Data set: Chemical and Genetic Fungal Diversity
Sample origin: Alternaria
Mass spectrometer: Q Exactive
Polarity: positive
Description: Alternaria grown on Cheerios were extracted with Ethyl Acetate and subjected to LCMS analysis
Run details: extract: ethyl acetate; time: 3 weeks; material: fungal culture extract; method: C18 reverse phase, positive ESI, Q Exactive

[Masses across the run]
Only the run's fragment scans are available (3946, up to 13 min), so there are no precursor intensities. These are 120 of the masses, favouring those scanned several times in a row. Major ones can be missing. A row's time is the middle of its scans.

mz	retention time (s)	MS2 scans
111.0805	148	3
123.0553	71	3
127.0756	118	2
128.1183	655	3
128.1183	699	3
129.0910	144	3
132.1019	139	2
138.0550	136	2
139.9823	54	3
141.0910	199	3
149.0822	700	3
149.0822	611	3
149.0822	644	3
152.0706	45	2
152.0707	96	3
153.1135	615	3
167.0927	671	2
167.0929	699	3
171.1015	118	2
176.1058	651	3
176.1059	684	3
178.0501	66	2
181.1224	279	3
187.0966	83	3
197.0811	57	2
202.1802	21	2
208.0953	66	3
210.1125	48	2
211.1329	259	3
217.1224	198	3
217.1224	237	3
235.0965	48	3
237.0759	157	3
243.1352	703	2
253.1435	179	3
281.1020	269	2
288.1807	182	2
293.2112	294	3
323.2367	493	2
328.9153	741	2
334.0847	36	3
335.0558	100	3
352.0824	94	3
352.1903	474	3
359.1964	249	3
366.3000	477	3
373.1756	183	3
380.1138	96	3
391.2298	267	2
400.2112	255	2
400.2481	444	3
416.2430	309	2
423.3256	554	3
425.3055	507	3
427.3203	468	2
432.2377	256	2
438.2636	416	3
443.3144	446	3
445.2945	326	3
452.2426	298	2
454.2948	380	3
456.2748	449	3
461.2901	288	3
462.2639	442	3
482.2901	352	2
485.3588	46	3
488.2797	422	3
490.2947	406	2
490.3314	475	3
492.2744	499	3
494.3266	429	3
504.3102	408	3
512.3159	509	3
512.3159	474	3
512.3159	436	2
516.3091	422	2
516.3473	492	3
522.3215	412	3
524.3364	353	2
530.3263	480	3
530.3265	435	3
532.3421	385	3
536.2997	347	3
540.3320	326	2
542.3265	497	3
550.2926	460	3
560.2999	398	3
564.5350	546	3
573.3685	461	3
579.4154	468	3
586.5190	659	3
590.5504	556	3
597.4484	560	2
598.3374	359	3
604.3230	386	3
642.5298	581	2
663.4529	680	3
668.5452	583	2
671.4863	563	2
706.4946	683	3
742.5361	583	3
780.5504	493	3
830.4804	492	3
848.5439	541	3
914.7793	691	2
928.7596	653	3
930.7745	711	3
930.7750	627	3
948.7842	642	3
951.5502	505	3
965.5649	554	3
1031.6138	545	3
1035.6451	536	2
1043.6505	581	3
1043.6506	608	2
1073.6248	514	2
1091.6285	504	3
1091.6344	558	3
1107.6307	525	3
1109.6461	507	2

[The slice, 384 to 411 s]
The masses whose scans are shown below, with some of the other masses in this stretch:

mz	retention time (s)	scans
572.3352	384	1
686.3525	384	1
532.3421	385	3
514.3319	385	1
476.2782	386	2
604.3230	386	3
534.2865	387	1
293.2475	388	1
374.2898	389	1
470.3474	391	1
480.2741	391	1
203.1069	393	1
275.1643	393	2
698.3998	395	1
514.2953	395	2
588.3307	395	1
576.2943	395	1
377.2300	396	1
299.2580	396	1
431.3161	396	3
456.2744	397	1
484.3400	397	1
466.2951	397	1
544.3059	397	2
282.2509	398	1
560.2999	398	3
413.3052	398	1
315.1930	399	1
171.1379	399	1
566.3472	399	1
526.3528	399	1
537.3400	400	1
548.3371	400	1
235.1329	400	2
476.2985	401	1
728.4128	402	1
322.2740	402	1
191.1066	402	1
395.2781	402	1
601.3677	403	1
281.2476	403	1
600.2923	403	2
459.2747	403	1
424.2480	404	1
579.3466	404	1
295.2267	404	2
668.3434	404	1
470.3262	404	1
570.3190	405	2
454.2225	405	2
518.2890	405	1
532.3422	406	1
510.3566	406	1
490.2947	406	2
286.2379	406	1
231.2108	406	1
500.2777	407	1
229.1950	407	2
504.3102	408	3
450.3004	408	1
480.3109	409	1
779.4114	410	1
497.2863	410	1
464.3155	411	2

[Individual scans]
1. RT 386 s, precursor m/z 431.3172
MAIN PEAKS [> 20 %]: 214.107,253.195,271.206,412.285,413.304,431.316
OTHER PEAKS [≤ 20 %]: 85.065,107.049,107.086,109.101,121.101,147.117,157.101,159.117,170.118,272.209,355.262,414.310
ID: Likely formula C27H42O4 ([M+H]+, ion C27H43O4+). Estimated probability 0.97.
Assigned peaks:
- 85.065 = C5H9O+
- 107.049 = C7H7O+
- 107.086 = C8H11+
- 109.101 = C8H13+
- 157.101 = C12H13+
- 159.117 = C12H15+
- 253.195 = C19H25+
- 271.206 = C19H27O+
- 355.262 = C24H35O2+ loss of C3H8O2
- 413.304 = C27H41O3+ loss of H2O
- 431.316 = C27H43O4+ precursor

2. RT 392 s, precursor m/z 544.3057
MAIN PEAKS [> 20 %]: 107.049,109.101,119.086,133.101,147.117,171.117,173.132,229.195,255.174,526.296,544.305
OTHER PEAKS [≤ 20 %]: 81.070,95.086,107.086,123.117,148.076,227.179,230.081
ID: The ion is C34H42NO5+. Estimated probability 0.98.
Assigned peaks:
- 81.070 = C6H9+
- 95.086 = C7H11+
- 107.049 = C7H7O+
- 107.086 = C8H11+
- 109.101 = C8H13+
- 119.086 = C9H11+
- 123.117 = C9H15+
- 148.076 = C9H10NO+
- 171.117 = C13H15+
- 173.132 = C13H17+
- 227.179 = C17H23+
- 229.195 = C17H25+
- 230.081 = C13H12NO3+
- 255.174 = C18H23O+
- 526.296 = C34H40NO4+ loss of H2O
- 544.305 = C34H42NO5+ precursor

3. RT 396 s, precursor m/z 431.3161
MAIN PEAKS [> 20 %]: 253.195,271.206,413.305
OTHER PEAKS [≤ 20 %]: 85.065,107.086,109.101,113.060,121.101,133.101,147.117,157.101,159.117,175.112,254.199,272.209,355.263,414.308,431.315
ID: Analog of diosgenin (CC1CCC2(OC1)OC1CC3C4CC=C5CC(O)CCC5(C)C4CCC3(C)C1C2C); mass difference +15.9949, +O. (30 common, 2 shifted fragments) So [M+H]+ of C27H42O4. Reads as an extra oxygen (hydroxylated or oxidized form). The link is tentative.
Assigned peaks:
- 107.086 = C8H11+
- 109.101 = C8H13+
- 157.101 = C12H13+
- 159.117 = C12H15+
- 175.112 = C12H15O+
- 253.195 = C19H25+
- 271.206 = C19H27O+
- 431.315 = C27H43O4+ precursor

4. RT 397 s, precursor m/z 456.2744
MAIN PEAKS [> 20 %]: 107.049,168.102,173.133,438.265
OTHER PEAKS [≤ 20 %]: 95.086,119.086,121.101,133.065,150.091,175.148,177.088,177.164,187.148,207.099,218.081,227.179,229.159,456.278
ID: The ion is C27H38NO5+. Estimated probability 0.98.
Assigned peaks:
- 95.086 = C7H11+
- 107.049 = C7H7O+
- 119.086 = C9H11+
- 133.065 = C9H9O+
- 150.091 = C9H12NO+
- 168.102 = C9H14NO2+
- 173.133 = C13H17+
- 175.148 = C13H19+
- 177.164 = C13H21+
- 187.148 = C14H19+
- 218.081 = C12H12NO3+
- 227.179 = C17H23+
- 229.159 = C16H21O+
- 438.265 = C27H36NO4+ loss of H2O
- 456.278 = C27H38NO5+ precursor

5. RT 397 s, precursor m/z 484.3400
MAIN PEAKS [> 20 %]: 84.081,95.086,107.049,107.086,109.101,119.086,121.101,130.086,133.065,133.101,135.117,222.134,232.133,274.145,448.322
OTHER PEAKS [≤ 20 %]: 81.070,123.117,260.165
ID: Formula candidates: C23H51NO7P+ 0.43. By mass alone: 130.086 C6H12NO2+, 123.117 C9H15+, 119.086 C9H11+, 109.101 C8H13+, 107.086 C8H11+, 107.049 C7H7O+, 95.086 C7H11+, 84.081 C5H10N+, 81.070 C6H9+. Often a marker: 84.081 (lysine or pipecolate immonium); isomers are possible.

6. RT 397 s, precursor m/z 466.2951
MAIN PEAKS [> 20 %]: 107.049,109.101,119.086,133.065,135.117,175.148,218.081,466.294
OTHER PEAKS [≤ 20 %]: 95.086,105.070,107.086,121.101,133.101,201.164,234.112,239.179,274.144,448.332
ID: Best ion formula, uncertain: C29H40NO4+. Estimated probability 0.59.
Assigned peaks:
- 95.086 = C7H11+
- 105.070 = C8H9+
- 107.049 = C7H7O+
- 107.086 = C8H11+
- 109.101 = C8H13+
- 119.086 = C9H11+
- 133.065 = C9H9O+
- 175.148 = C13H19+
- 201.164 = C15H21+
- 218.081 = C12H12NO3+
- 234.112 = C13H16NO3+
- 239.179 = C18H23+
- 274.144 = C16H20NO3+
- 466.294 = C29H40NO4+ precursor

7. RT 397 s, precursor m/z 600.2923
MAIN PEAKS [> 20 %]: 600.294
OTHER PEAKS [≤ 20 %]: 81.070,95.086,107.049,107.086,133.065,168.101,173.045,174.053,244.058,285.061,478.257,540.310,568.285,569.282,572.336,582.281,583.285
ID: Likely formula C34H43NO7 ([M+Na]+, ion C34H43NNaO7+). Estimated probability 0.92.
Assigned peaks:
- 81.070 = C6H9+
- 95.086 = C7H11+
- 107.049 = C7H7O+
- 107.086 = C8H11+
- 133.065 = C9H9O+
- 168.101 = C9H14NO2+
- 173.045 = C7H9O5+
- 174.053 = C8H9NNaO2+
- 244.058 = C11H11NNaO4+
- 285.061 = C13H12NNaO5+•
- 478.257 = C27H37NNaO5+
- 582.281 = C34H41NNaO6+ loss of H2O
- 600.294 = C34H43NNaO7+ precursor

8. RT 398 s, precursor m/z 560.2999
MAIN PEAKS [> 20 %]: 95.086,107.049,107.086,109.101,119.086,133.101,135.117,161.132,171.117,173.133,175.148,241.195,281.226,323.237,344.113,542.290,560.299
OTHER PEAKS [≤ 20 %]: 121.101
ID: Best ion formula, uncertain: C34H42NO6+. Estimated probability 0.51.
Assigned peaks:
- 95.086 = C7H11+
- 107.049 = C7H7O+
- 107.086 = C8H11+
- 109.101 = C8H13+
- 119.086 = C9H11+
- 161.132 = C12H17+
- 171.117 = C13H15+
- 173.133 = C13H17+
- 175.148 = C13H19+
- 241.195 = C18H25+
- 281.226 = C21H29+
- 323.237 = C23H31O+
- 344.113 = C18H18NO6+
- 542.290 = C34H40NO5+ loss of H2O
- 560.299 = C34H42NO6+ precursor

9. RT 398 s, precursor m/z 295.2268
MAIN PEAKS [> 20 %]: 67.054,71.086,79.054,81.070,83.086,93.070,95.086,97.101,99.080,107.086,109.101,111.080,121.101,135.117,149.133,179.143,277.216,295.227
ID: Likely formula C18H30O3 ([M+H]+, ion C18H31O3+). Estimated probability 0.92.
Assigned peaks:
- 67.054 = C5H7+
- 71.086 = C5H11+
- 79.054 = C6H7+
- 81.070 = C6H9+
- 83.086 = C6H11+
- 93.070 = C7H9+
- 95.086 = C7H11+
- 97.101 = C7H13+
- 99.080 = C6H11O+
- 107.086 = C8H11+
- 109.101 = C8H13+
- 111.080 = C7H11O+
- 149.133 = C11H17+
- 179.143 = C12H19O+
- 277.216 = C18H29O2+ loss of H2O
- 295.227 = C18H31O3+ precursor

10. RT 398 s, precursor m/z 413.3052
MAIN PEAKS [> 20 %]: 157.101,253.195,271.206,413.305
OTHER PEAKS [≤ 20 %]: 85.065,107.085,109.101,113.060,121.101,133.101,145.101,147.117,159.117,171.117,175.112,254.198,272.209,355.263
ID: The ion is C27H41O3+. Estimated probability 0.99. Likely class: Steroids and steroid derivatives.
Assigned peaks:
- 85.065 = C5H9O+
- 107.085 = C8H11+
- 109.101 = C8H13+
- 113.060 = C6H9O2+
- 145.101 = C11H13+
- 157.101 = C12H13+
- 159.117 = C12H15+
- 171.117 = C13H15+
- 175.112 = C12H15O+
- 253.195 = C19H25+
- 271.206 = C19H27O+
- 355.263 = C24H35O2+ loss of C3H6O
- 413.305 = C27H41O3+ precursor

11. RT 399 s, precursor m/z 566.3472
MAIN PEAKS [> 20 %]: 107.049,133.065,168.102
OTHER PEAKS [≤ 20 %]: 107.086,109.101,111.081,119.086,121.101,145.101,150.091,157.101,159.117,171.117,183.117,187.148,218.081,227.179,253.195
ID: Best ion formula, uncertain: C34H48NO6+. Estimated probability 0.56.
Assigned peaks:
- 107.049 = C7H7O+
- 107.086 = C8H11+
- 109.101 = C8H13+
- 111.081 = C7H11O+
- 119.086 = C9H11+
- 133.065 = C9H9O+
- 145.101 = C11H13+
- 150.091 = C9H12NO+
- 157.101 = C12H13+
- 159.117 = C12H15+
- 168.102 = C9H14NO2+
- 171.117 = C13H15+
- 183.117 = C14H15+
- 187.148 = C14H19+
- 218.081 = C12H12NO3+
- 227.179 = C17H23+
- 253.195 = C19H25+

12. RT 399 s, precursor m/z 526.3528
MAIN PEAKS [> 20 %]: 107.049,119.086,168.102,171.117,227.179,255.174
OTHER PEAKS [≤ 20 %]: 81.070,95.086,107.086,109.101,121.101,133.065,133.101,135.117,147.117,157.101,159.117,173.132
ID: The ion is C32H48NO5+. Estimated probability 0.98.
Assigned peaks:
- 81.070 = C6H9+
- 95.086 = C7H11+
- 107.049 = C7H7O+
- 107.086 = C8H11+
- 109.101 = C8H13+
- 119.086 = C9H11+
- 133.065 = C9H9O+
- 157.101 = C12H13+
- 159.117 = C12H15+
- 168.102 = C9H14NO2+
- 171.117 = C13H15+
- 173.132 = C13H17+
- 227.179 = C17H23+
- 255.174 = C18H23O+

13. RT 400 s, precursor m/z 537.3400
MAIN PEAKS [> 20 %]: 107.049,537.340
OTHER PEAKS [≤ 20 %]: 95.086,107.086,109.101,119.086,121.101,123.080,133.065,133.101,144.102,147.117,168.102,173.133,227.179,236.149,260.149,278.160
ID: By mass alone: 173.133 C13H17+, 144.102 C7H14NO2+, 123.080 C8H11O+, 119.086 C9H11+, 109.101 C8H13+, 107.086 C8H11+, 107.049 C7H7O+, 95.086 C7H11+.

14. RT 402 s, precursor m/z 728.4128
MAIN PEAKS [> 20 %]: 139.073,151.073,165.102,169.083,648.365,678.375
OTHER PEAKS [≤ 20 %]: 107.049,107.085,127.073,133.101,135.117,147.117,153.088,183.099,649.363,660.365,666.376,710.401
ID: Formula candidates: C40H54N7O6+ 0.18; C42H59NNaO8+ 0.12. By mass alone: 165.102 C9H13N2O+, 107.085 C8H11+, 107.049 C7H7O+.

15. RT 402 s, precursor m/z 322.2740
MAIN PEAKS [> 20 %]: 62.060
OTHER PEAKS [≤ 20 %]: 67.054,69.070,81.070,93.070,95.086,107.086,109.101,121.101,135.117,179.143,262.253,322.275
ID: Tentatively the lipid NAE 18:3 (C20H35NO2, [M+H]+). Estimated probability 0.97.
Assigned peaks:
- 62.060 = C2H8NO+
- 67.054 = C5H7+
- 69.070 = C5H9+
- 81.070 = C6H9+
- 93.070 = C7H9+
- 95.086 = C7H11+
- 107.086 = C8H11+
- 109.101 = C8H13+
- 179.143 = C12H19O+
- 262.253 = C18H32N+ loss of C2H4O2
- 322.275 = C20H36NO2+ precursor

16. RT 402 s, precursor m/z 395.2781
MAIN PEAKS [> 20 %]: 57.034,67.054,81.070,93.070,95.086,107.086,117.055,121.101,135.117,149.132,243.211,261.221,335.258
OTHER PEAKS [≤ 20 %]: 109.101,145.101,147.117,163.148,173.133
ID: Likely formula C23H38O5 ([M+H]+, ion C23H39O5+). Estimated probability 0.93. Likely class: Glycerolipids.
Assigned peaks:
- 57.034 = C3H5O+
- 67.054 = C5H7+
- 81.070 = C6H9+
- 93.070 = C7H9+
- 95.086 = C7H11+
- 107.086 = C8H11+
- 109.101 = C8H13+
- 117.055 = C5H9O3+
- 145.101 = C11H13+
- 149.132 = C11H17+
- 163.148 = C12H19+
- 173.133 = C13H17+
- 243.211 = C18H27+
- 261.221 = C18H29O+
- 335.258 = C21H35O3+ loss of C2H4O2

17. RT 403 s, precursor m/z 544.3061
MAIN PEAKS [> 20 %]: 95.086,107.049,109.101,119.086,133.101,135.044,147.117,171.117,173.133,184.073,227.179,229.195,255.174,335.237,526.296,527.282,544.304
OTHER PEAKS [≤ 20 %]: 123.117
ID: Level 4: C34H42NO5+.
Assigned peaks:
- 95.086 = C7H11+
- 107.049 = C7H7O+
- 109.101 = C8H13+
- 119.086 = C9H11+
- 123.117 = C9H15+
- 135.044 = C8H7O2+
- 171.117 = C13H15+
- 173.133 = C13H17+
- 227.179 = C17H23+
- 229.195 = C17H25+
- 255.174 = C18H23O+
- 335.237 = C24H31O+
- 526.296 = C34H40NO4+ loss of H2O
- 544.304 = C34H42NO5+ precursor

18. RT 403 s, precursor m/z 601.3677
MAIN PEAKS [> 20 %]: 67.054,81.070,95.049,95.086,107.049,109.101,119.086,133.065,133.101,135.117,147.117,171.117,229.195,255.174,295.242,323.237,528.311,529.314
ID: By mass alone: 171.117 C13H15+, 119.086 C9H11+, 109.101 C8H13+, 107.049 C7H7O+, 95.086 C7H11+, 95.049 C6H7O+, 81.070 C6H9+, 67.054 C5H7+.

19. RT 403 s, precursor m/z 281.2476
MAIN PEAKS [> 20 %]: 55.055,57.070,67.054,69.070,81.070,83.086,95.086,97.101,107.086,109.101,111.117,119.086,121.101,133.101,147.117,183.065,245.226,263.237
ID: The ion is C18H33O2+. Estimated probability 1.00. Likely class: Fatty Acyls.
Assigned peaks:
- 55.055 = C4H7+
- 57.070 = C4H9+
- 67.054 = C5H7+
- 69.070 = C5H9+
- 81.070 = C6H9+
- 83.086 = C6H11+
- 95.086 = C7H11+
- 97.101 = C7H13+
- 107.086 = C8H11+
- 109.101 = C8H13+
- 111.117 = C8H15+
- 119.086 = C9H11+
- 245.226 = C18H29+ loss of 2 H2O
- 263.237 = C18H31O+ loss of H2O

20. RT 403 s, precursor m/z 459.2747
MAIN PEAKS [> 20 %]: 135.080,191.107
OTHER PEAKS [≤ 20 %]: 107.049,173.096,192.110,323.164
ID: [M+H]+ of C27H38O6; best candidate, uncertain: CCCCOCCOCC(O)COc1ccc(C(C)(C)c2ccc(OCC3CO3)cc2)cc1. Estimated probability 0.69. Likely class: Benzene and substituted derivatives.
Possible structures for C27H38O6 [M+H]+ (probability):
- CCCCOCCOCC(O)COc1ccc(C(C)(C)c2ccc(OCC3CO3)cc2)cc1: 0.69
- not listed: 0.31
Assigned peaks:
- 107.049 = C7H7O+
- 135.080 = C9H11O+
- 173.096 = C12H13O+
- 191.107 = C12H15O2+

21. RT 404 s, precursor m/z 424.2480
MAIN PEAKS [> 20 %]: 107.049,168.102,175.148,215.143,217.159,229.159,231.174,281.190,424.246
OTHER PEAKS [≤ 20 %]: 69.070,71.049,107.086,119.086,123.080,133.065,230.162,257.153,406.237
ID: The ion is C26H34NO4+. Estimated probability 0.99.
Assigned peaks:
- 69.070 = C5H9+
- 71.049 = C4H7O+
- 107.049 = C7H7O+
- 107.086 = C8H11+
- 119.086 = C9H11+
- 123.080 = C8H11O+
- 133.065 = C9H9O+
- 168.102 = C9H14NO2+
- 175.148 = C13H19+
- 215.143 = C15H19O+
- 217.159 = C15H21O+
- 229.159 = C16H21O+
- 231.174 = C16H23O+
- 257.153 = C17H21O2+
- 281.190 = C20H25O+
- 406.237 = C26H32NO3+ loss of H2O
- 424.246 = C26H34NO4+ precursor

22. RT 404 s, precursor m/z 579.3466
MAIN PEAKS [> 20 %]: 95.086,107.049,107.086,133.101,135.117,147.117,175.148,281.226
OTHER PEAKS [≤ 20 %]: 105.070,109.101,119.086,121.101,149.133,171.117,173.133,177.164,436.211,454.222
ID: Formula candidates: C39H47O4+ 0.63. If C39H47O4+: fragment formulas: 281.226 C21H29+, 177.164 C13H21+, 175.148 C13H19+, 173.133 C13H17+, 171.117 C13H15+, 149.133 C11H17+, 119.086 C9H11+, 109.101 C8H13+, 107.086 C8H11+, 107.049 C7H7O+, 105.070 C8H9+, 95.086 C7H11+.

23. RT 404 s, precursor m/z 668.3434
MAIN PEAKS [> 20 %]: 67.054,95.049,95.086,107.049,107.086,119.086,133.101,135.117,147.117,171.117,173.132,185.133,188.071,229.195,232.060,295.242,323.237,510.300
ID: Formula candidates: C37H50NO10+ 0.56. If C37H50NO10+: assigned product ions: 510.300 C34H40NO3+, 323.237 C23H31O+, 295.242 C22H31+, 232.060 C12H10NO4+, 229.195 C17H25+, 188.071 C11H10NO2+, 185.133 C14H17+, 173.132 C13H17+, 171.117 C13H15+, 119.086 C9H11+, 107.086 C8H11+, 107.049 C7H7O+, 95.086 C7H11+, 95.049 C6H7O+, 67.054 C5H7+.

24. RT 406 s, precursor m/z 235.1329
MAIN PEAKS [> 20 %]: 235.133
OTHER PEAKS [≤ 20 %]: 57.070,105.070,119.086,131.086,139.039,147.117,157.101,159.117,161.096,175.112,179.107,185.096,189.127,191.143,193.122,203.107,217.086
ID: The ion is C14H19O3+. Estimated probability 1.00. Likely class: Pyrans.
Assigned peaks:
- 57.070 = C4H9+
- 105.070 = C8H9+
- 119.086 = C9H11+
- 131.086 = C10H11+
- 139.039 = C7H7O3+ loss of C7H12
- 157.101 = C12H13+ loss of C2H6O3
- 159.117 = C12H15+ loss of C2H4O3
- 161.096 = C11H13O+ loss of C3H6O2
- 175.112 = C12H15O+ loss of C2H4O2
- 179.107 = C11H15O2+ loss of C3H4O
- 185.096 = C13H13O+
- 189.127 = C13H17O+ loss of CH2O2
- 191.143 = C13H19O+ loss of CO2
- 193.122 = C12H17O2+ loss of C2H2O
- 203.107 = C13H15O2+ loss of CH4O
- 235.133 = C14H19O3+ precursor

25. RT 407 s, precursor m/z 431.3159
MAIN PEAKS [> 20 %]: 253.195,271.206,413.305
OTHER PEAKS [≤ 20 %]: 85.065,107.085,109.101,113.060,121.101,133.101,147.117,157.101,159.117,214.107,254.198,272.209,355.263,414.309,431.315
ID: Level 3: related to the [M+H]+ ion of diosgenin, CC1CCC2(OC1)OC1CC3C4CC=C5CC(O)CCC5(C)C4CCC3(C)C1C2C, with +O (+15.9949 Da). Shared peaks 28, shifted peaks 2. Formula C27H42O4, [M+H]+. The link is tentative.
Assigned peaks:
- 107.085 = C8H11+
- 109.101 = C8H13+
- 157.101 = C12H13+
- 159.117 = C12H15+
- 253.195 = C19H25+
- 271.206 = C19H27O+
- 431.315 = C27H43O4+ precursor

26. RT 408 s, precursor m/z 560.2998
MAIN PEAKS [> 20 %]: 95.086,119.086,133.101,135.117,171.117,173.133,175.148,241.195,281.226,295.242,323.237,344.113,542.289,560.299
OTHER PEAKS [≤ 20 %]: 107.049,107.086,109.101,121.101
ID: Best ion formula, uncertain: C34H42NO6+. Estimated probability 0.51.
Assigned peaks:
- 95.086 = C7H11+
- 107.049 = C7H7O+
- 107.086 = C8H11+
- 109.101 = C8H13+
- 119.086 = C9H11+
- 171.117 = C13H15+
- 173.133 = C13H17+
- 175.148 = C13H19+
- 241.195 = C18H25+
- 281.226 = C21H29+
- 295.242 = C22H31+
- 323.237 = C23H31O+
- 344.113 = C18H18NO6+
- 542.289 = C34H40NO5+ loss of H2O
- 560.299 = C34H42NO6+ precursor

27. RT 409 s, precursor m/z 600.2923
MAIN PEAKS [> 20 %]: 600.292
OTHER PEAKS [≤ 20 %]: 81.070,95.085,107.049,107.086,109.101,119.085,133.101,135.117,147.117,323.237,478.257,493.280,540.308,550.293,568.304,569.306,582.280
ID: Formula candidates: C32H46N3O4S2+ 0.12. By mass alone: 119.085 C9H11+, 109.101 C8H13+, 107.086 C8H11+, 107.049 C7H7O+, 95.085 C7H11+, 81.070 C6H9+.

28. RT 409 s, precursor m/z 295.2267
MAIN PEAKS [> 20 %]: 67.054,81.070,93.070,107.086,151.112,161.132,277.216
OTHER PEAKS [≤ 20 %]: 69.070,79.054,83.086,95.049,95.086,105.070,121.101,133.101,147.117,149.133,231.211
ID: Tentatively the lipid FA 18:3;O (C18H30O3, [M+H]+). Estimated probability 0.56.
Assigned peaks:
- 67.054 = C5H7+
- 69.070 = C5H9+
- 79.054 = C6H7+
- 81.070 = C6H9+
- 83.086 = C6H11+
- 93.070 = C7H9+
- 95.049 = C6H7O+
- 95.086 = C7H11+
- 105.070 = C8H9+
- 107.086 = C8H11+
- 149.133 = C11H17+
- 151.112 = C10H15O+
- 161.132 = C12H17+
- 231.211 = C17H27+ loss of CH2O2 + H2O
- 277.216 = C18H29O2+ loss of H2O

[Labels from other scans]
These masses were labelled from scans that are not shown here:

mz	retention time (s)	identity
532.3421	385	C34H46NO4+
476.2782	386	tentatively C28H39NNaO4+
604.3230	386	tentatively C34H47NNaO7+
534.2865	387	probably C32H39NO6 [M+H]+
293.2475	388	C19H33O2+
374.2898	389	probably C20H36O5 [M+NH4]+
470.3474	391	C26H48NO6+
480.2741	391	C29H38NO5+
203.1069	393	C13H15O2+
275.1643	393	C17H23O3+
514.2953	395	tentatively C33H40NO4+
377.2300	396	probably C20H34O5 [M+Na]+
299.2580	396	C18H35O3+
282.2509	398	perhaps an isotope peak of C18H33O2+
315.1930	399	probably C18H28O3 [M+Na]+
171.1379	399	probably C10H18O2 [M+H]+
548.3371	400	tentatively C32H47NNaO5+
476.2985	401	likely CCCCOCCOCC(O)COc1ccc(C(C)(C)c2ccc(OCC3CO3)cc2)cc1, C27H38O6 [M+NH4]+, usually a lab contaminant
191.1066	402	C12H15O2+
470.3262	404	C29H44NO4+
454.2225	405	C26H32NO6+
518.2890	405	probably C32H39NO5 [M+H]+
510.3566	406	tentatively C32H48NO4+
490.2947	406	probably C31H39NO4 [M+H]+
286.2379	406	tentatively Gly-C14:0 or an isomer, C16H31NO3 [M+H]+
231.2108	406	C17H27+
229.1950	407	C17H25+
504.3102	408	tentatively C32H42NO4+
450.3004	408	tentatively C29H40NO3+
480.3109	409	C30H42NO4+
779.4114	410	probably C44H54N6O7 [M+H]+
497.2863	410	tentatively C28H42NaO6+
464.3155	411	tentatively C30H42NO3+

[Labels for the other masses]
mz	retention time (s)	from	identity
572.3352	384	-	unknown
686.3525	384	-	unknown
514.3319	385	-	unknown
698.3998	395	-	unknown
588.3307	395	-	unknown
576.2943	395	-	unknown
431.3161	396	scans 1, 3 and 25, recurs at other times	probably C27H42O4 [M+H]+ (perhaps background, or a peak's tail)
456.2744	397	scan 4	C27H38NO5+
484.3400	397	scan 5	unknown
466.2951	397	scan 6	tentatively C29H40NO4+
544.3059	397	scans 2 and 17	C34H42NO5+
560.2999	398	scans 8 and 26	tentatively C34H42NO6+
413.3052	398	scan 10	C27H41O3+
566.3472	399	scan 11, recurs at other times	tentatively C34H48NO6+ (perhaps background, or a peak's tail)
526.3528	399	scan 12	C32H48NO5+
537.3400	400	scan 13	unknown
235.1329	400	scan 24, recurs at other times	C14H19O3+ (perhaps background, or a peak's tail)
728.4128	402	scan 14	unknown
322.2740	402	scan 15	tentatively NAE 18:3, C20H35NO2 [M+H]+
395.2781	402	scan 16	probably C23H38O5 [M+H]+
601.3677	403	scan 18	unknown
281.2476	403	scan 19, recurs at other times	C18H33O2+ (perhaps background, or a peak's tail)
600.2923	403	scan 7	probably C34H43NO7 [M+Na]+
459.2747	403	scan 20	tentatively CCCCOCCOCC(O)COc1ccc(C(C)(C)c2ccc(OCC3CO3)cc2)cc1, C27H38O6 [M+H]+, usually a lab contaminant
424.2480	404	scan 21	C26H34NO4+
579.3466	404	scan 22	unknown
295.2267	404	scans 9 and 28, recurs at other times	tentatively FA 18:3;O, C18H30O3 [M+H]+ (perhaps background, or a peak's tail)
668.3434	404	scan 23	unknown
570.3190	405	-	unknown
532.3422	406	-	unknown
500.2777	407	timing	probably [M+H-H2O]+ of the molecule that gives 518.2890 (C32H39NO5)

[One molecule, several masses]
- At 405 s, 2 masses probably come from one molecule, C32H39NO5: 518.2890 [M+H]+ and 500.2777 [M+H-H2O]+.